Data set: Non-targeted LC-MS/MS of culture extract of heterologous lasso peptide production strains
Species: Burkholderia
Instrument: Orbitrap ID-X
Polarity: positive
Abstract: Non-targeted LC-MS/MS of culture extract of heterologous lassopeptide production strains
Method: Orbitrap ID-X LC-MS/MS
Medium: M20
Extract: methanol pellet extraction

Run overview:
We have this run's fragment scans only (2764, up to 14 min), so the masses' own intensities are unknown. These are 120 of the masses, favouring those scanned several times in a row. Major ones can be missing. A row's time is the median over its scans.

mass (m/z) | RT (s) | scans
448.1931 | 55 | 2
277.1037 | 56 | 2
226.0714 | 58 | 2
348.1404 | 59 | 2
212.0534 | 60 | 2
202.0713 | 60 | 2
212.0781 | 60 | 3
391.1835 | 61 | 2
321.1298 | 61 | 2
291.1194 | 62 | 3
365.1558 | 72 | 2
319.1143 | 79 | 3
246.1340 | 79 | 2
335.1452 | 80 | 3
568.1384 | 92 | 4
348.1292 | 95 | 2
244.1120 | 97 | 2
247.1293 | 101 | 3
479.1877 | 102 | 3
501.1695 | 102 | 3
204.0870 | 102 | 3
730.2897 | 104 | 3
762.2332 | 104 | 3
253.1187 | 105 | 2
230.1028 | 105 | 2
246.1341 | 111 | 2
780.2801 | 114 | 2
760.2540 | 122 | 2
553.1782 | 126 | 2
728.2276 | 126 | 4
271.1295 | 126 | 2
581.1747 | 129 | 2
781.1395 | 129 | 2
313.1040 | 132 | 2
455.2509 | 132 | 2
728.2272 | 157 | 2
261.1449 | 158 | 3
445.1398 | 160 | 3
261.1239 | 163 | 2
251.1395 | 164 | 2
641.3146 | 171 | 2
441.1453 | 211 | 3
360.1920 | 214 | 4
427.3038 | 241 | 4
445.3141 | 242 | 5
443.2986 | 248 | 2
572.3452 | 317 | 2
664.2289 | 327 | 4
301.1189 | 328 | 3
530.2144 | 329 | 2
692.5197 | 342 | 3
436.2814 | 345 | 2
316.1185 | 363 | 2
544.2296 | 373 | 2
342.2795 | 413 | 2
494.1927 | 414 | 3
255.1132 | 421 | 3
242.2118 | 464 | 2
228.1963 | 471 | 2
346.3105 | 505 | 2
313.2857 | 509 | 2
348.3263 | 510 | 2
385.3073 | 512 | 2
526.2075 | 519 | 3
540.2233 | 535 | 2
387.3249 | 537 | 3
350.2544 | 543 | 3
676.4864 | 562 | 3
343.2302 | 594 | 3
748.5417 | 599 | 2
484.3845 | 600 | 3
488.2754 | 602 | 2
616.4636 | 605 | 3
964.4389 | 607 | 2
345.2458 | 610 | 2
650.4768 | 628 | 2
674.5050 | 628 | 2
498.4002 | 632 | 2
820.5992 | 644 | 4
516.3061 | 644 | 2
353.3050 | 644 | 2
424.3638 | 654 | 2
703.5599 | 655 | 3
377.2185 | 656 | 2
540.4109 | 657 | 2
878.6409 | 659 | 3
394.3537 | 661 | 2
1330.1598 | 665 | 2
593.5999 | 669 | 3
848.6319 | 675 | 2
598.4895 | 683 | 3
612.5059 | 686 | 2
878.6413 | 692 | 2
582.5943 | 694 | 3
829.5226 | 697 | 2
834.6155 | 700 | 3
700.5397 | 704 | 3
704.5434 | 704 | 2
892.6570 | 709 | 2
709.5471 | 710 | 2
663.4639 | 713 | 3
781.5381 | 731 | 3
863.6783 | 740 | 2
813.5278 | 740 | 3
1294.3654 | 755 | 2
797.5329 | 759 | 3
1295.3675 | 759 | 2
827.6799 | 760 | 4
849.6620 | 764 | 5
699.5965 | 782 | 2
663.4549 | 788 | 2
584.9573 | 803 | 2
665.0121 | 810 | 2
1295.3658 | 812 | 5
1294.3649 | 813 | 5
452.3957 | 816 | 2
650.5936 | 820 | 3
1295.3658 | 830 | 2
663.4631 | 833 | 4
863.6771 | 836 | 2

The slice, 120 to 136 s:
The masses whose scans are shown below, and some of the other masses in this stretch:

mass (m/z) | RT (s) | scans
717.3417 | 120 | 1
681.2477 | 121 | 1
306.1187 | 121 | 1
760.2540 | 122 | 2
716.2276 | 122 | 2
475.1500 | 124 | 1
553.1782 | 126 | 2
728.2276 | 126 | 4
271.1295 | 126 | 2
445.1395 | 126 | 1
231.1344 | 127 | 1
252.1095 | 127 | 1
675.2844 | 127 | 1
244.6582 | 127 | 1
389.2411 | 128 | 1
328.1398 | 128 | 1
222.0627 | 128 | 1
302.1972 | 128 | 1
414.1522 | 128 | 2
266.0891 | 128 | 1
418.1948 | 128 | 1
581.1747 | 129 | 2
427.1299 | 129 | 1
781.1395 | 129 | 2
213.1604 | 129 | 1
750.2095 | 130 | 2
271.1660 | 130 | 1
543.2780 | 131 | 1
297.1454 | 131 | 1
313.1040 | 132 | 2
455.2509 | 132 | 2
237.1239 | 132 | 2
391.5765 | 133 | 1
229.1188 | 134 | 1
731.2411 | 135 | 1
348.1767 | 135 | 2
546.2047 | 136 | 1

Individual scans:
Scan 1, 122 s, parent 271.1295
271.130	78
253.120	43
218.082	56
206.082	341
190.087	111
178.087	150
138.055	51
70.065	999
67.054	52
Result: Ion C12H19N2O5+, likely [M+H]+ of C12H18N2O5; structure open. Likely class: Carboxylic acids and derivatives.
Fragment ions:
67.054 C5H7+
70.065 C4H8N+
138.055 C7H8NO2+
178.087 C10H12NO2+
190.087 C11H12NO2+
206.082 C11H12NO3+
218.082 C12H12NO3+
271.130 C12H19N2O5+ precursor

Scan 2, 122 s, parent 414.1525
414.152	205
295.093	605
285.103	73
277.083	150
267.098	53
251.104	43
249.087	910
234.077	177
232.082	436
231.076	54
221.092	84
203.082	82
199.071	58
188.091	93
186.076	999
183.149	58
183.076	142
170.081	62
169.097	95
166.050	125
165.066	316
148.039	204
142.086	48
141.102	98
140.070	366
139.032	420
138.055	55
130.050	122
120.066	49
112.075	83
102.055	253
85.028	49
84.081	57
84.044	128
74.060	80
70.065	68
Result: Candidate ion formulas, none certain: C18H28N3O4S2+ 0.55. Top candidate: [M+H]+ of C18H27N3O4S2. If C18H28N3O4S2+: peaks explained: 295.093 C14H19N2OS2+, 277.083 C14H17N2S2+, 267.098 C13H19N2S2+, 249.087 C12H13N2O4+, 234.077 C12H12NO4+, 232.082 C10H18NOS2+, 231.076 C12H11N2O3+, 221.092 C11H13N2O3+, 203.082 C11H11N2O2+, 199.071 C8H11N2O4+, 188.091 C8H14NO4+, 186.076 C8H12NO4+, 183.149 C10H19N2O+, 183.076 C8H11N2O3+, 170.081 C8H12NO3+, 169.097 C8H13N2O2+, 166.050 C8H8NO3+, 165.066 C8H9N2O2+, 148.039 C8H6NO2+, 142.086 C7H12NO2+, 141.102 C7H13N2O+, 140.070 C7H10NO2+, 139.032 C6H7N2S+, 138.055 C7H8NO2+, 130.050 C5H8NO3+, 120.066 C4H10NO3+, 112.075 C6H10NO+, 102.055 C4H8NO2+, 85.028 C4H5O2+, 84.081 C5H10N+, 84.044 C4H6NO+, 74.060 C3H8NO+, 70.065 C4H8N+.

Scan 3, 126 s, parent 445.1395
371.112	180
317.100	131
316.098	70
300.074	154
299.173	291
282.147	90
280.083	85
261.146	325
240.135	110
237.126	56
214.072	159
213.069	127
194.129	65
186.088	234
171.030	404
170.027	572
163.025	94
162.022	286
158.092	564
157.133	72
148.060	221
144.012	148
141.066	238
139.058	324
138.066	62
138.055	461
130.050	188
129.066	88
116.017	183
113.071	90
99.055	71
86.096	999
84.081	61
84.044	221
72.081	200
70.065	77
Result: Small ions: 158.092 C6H12N3O2+, 157.133 C8H17N2O+, 141.066 C6H9N2O2+, 138.066 C6H8N3O+, 138.055 C7H8NO2+, 130.050 C5H8NO3+, 129.066 C5H9N2O2+, 113.071 C5H9N2O+, 99.055 C4H7N2O+, 86.096 C5H12N+, 84.081 C5H10N+, 84.044 C4H6NO+, 72.081 C4H10N+, 70.065 C4H8N+. Candidate ion formulas, none certain: C17H25N4O8S+ 0.17.

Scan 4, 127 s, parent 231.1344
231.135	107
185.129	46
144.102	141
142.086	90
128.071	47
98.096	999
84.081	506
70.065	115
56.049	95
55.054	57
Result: Ion C10H19N2O4+, likely [M+H]+ of C10H18N2O4; structure open. Likely class: Carboxylic acids and derivatives.
Fragment ions:
55.054 C4H7+
56.049 C3H6N+
70.065 C4H8N+
84.081 C5H10N+
98.096 C6H12N+
128.071 C6H10NO2+
142.086 C7H12NO2+
144.102 C7H14NO2+
185.129 C9H17N2O2+
231.135 C10H19N2O4+ precursor
Possible structures for C10H18N2O4 [M+H]+ (probability):
2-[4-(carboxymethyl)-1,4-diazocan-1-yl]acetic acid, O=C(O)CN1CCCCN(CC(=O)O)CC1 0.17
none of these 0.83

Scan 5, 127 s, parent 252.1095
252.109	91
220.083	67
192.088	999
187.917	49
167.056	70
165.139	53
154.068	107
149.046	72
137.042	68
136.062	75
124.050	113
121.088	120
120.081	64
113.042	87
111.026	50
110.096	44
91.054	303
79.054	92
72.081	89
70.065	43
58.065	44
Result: Best ion formula, uncertain: C10H14N5O3+.
Fragment ions:
58.065 C3H8N+
70.065 C4H8N+
72.081 C4H10N+
79.054 C6H7+
91.054 C7H7+
110.096 C7H12N+
120.081 C8H10N+
121.088 C8H11N+•
124.050 C5H6N3O+
136.062 C5H6N5+
149.046 C6H5N4O+
167.056 C6H7N4O2+
192.088 C8H10N5O+
220.083 C9H10N5O2+
252.109 C10H14N5O3+ precursor

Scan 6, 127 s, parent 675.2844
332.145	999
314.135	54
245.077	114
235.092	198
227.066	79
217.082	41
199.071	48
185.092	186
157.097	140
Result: The ion is C27H43N6O14+. Likely class: Polypeptides.
Fragment ions:
157.097 C7H13N2O2+
185.092 C8H13N2O3+
199.071 C8H11N2O4+
217.082 C8H13N2O5+
227.066 C9H11N2O5+
235.092 C8H15N2O6+
245.077 C9H13N2O6+
314.135 C13H20N3O6+
332.145 C13H22N3O7+

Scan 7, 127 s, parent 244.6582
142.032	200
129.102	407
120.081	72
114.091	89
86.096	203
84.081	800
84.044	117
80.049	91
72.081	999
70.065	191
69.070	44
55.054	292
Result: Not annotated.

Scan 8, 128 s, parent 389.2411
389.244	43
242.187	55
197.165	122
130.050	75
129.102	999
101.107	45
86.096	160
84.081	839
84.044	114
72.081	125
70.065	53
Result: [M+H]+ of C17H32N4O6; a weak lead is Lys-Ile-Glu, CCC(C)C(NC(=O)C(N)CCCCN)C(=O)NC(CCC(=O)O)C(=O)O or something close to it. Likely class: Polypeptides.
Fragment ions:
70.065 C4H8N+
72.081 C4H10N+
84.044 C4H6NO+
84.081 C5H10N+
86.096 C5H12N+
101.107 C5H13N2+
129.102 C6H13N2O+
130.050 C5H8NO3+
197.165 C11H21N2O+
242.187 C12H24N3O2+
Possible structures for C17H32N4O6 [M+H]+ (probability):
Lys-Ile-Glu, CCC(C)C(NC(=O)C(N)CCCCN)C(=O)NC(CCC(=O)O)C(=O)O 0.30
Lys-Leu-Glu, CC(C)CC(NC(=O)C(N)CCCCN)C(=O)NC(CCC(=O)O)C(=O)O 0.11
none of these 0.59

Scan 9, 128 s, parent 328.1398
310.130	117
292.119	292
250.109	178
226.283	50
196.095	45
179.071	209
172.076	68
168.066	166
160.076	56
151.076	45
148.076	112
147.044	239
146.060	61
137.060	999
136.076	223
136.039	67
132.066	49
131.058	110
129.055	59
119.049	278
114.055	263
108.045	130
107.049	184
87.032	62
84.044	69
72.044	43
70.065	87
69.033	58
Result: Ion C15H22NO7+, likely [M+H]+ of C15H21NO7; structure open.
Fragment ions:
69.033 C4H5O+
70.065 C4H8N+
72.044 C3H6NO+
84.044 C4H6NO+
107.049 C7H7O+
108.045 C6H6NO+
114.055 C5H8NO2+
119.049 C8H7O+
129.055 C6H9O3+
132.066 C5H10NO3+
136.039 C7H6NO2+
136.076 C8H10NO+
137.060 C8H9O2+
146.060 C9H8NO+
147.044 C9H7O2+
148.076 C9H10NO+
151.076 C9H11O2+
160.076 C10H10NO+
168.066 C8H10NO3+
172.076 C11H10NO+
179.071 C10H11O3+
292.119 C15H18NO5+

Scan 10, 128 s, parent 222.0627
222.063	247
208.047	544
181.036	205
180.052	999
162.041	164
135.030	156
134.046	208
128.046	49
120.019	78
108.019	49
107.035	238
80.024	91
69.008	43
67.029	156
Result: [M+H]+ of C8H7N5O3; a weak lead is COC(=O)c1cnc2nc(N)[nH]c(=O)c2n1 or something close to it. Likely class: Pteridines and derivatives.
Fragment ions:
67.029 C3H3N2+
69.008 C2HN2O+
80.024 C3H2N3+
107.035 C4H3N4+
108.019 C4H2N3O+
128.046 C4H6N3O2+
134.046 C5H4N5+
135.030 C5H3N4O+
162.041 C6H4N5O+
180.052 C6H6N5O2+
181.036 C6H5N4O3+
208.047 C7H6N5O3+
222.063 C8H8N5O3+ precursor
Possible structures for C8H7N5O3 [M+H]+ (probability):
COC(=O)c1cnc2nc(N)[nH]c(=O)c2n1 0.33
none of these 0.67

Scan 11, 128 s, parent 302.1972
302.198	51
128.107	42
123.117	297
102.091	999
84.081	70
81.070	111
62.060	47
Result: [M+H]+ of C15H27NO5; best candidate, uncertain: CC1(C)CC(OC(=O)CCC(=O)O)CC(C)(C)N1CCO.
Fragment ions:
62.060 C2H8NO+
81.070 C6H9+
84.081 C5H10N+
102.091 C5H12NO+
123.117 C9H15+
128.107 C7H14NO+
302.198 C15H28NO5+ precursor
Possible structures for C15H27NO5 [M+H]+ (probability):
CC1(C)CC(OC(=O)CCC(=O)O)CC(C)(C)N1CCO 0.64
CC1(C)CC(O)CC(C)(C)N1CCOC(=O)CCC(=O)O 0.05
CCON1C(C)(C)CC(OC(=O)CCC(=O)O)CC1(C)C 0.04
CC(O)N1C(C)(C)CC(OC(=O)CCC(=O)O)CC1(C)C 0.03
none of these 0.24

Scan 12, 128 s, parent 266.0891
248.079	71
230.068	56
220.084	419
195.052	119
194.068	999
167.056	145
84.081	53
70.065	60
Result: Ion C10H12N5O4+, likely [M+H]+ of C10H11N5O4; structure open. Likely class: Pteridines and derivatives.
Fragment ions:
70.065 C4H8N+
167.056 C6H7N4O2+
194.068 C7H8N5O2+
220.084 C9H10N5O2+
230.068 C10H8N5O2+
248.079 C10H10N5O3+
Possible structures for C10H11N5O4 [M+H]+ (probability):
CC(O)C(=O)c1nc2c(O)nc(=N)[nH]c2n(C)c1=O (in silico) 0.19
none of these 0.81

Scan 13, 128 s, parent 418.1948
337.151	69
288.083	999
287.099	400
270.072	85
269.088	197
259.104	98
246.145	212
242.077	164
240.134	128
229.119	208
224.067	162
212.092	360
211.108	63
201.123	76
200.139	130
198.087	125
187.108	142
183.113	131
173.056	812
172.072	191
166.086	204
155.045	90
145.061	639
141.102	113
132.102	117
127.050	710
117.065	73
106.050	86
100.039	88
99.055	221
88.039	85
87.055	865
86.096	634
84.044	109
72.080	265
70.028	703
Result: Small ions: 173.056 C6H9N2O4+, 172.072 C6H10N3O3+, 155.045 C6H7N2O3+, 145.061 C5H9N2O3+, 127.050 C5H7N2O2+, 117.065 C4H9N2O2+, 106.050 C3H8NO3+, 100.039 C4H6NO2+, 99.055 C4H7N2O+, 88.039 C3H6NO2+, 87.055 C3H7N2O+, 86.096 C5H12N+, 84.044 C4H6NO+, 72.080 C4H10N+, 70.028 C3H4NO+. Candidate ion formulas, none certain: C19H29N3NaO6+ 0.10.

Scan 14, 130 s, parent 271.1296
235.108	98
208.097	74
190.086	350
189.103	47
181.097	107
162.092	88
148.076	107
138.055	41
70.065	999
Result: The ion is C12H19N2O5+.
Fragment ions:
70.065 C4H8N+
138.055 C7H8NO2+
148.076 C9H10NO+
162.092 C10H12NO+
181.097 C9H13N2O2+
189.103 C11H13N2O+
190.086 C11H12NO2+
208.097 C11H14NO3+
235.108 C12H15N2O3+

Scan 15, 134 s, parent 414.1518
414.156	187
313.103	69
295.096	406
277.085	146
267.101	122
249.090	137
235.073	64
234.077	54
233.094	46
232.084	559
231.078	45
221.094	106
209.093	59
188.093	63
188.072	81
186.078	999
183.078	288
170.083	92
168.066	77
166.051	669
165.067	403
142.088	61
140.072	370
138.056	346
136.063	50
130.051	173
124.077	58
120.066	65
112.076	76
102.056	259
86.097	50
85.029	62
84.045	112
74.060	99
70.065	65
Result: Small ions: 130.051 C5H8NO3+, 120.066 C4H10NO3+, 112.076 C6H10NO+, 102.056 C4H8NO2+, 85.029 C4H5O2+, 84.045 C4H6NO+, 74.060 C3H8NO+, 70.065 C4H8N+.

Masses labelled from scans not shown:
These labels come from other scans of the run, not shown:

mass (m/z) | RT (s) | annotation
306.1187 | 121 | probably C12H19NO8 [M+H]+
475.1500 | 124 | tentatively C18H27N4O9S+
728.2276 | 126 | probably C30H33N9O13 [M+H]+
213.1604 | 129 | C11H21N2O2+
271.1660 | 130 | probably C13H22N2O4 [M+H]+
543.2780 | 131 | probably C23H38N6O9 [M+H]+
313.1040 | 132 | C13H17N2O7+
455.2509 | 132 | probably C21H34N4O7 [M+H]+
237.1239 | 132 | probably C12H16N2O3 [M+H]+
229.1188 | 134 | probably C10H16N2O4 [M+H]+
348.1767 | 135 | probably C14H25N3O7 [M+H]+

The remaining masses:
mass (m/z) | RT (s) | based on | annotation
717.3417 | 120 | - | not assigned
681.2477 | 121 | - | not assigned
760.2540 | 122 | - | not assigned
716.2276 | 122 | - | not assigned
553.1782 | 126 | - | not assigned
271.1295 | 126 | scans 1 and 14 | probably C12H18N2O5 [M+H]+
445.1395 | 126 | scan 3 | not assigned
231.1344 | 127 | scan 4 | probably C10H18N2O4 [M+H]+
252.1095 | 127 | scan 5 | tentatively C10H14N5O3+
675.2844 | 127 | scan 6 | C27H43N6O14+
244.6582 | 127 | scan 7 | not assigned
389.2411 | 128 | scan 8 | tentatively Lys-Ile-Glu or an isomer, C17H32N4O6 [M+H]+
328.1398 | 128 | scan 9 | probably C15H21NO7 [M+H]+
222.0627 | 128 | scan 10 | tentatively COC(=O)c1cnc2nc(N)[nH]c(=O)c2n1 or an isomer, C8H7N5O3 [M+H]+
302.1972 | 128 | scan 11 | tentatively CC1(C)CC(OC(=O)CCC(=O)O)CC(C)(C)N1CCO, C15H27NO5 [M+H]+, usually a lab contaminant
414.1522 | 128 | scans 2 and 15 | not assigned
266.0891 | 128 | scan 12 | probably C10H11N5O4 [M+H]+
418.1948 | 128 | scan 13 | not assigned
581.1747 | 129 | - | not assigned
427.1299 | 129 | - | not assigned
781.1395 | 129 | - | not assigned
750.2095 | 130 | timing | probably [M+Na]+ of the molecule that gives 728.2276 (C30H33N9O13)
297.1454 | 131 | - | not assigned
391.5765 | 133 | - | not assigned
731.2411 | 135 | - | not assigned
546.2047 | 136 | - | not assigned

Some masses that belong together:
- At 126 s, 2 masses probably come from one molecule, C30H33N9O13: 728.2276 [M+H]+ and 750.2095 [M+Na]+.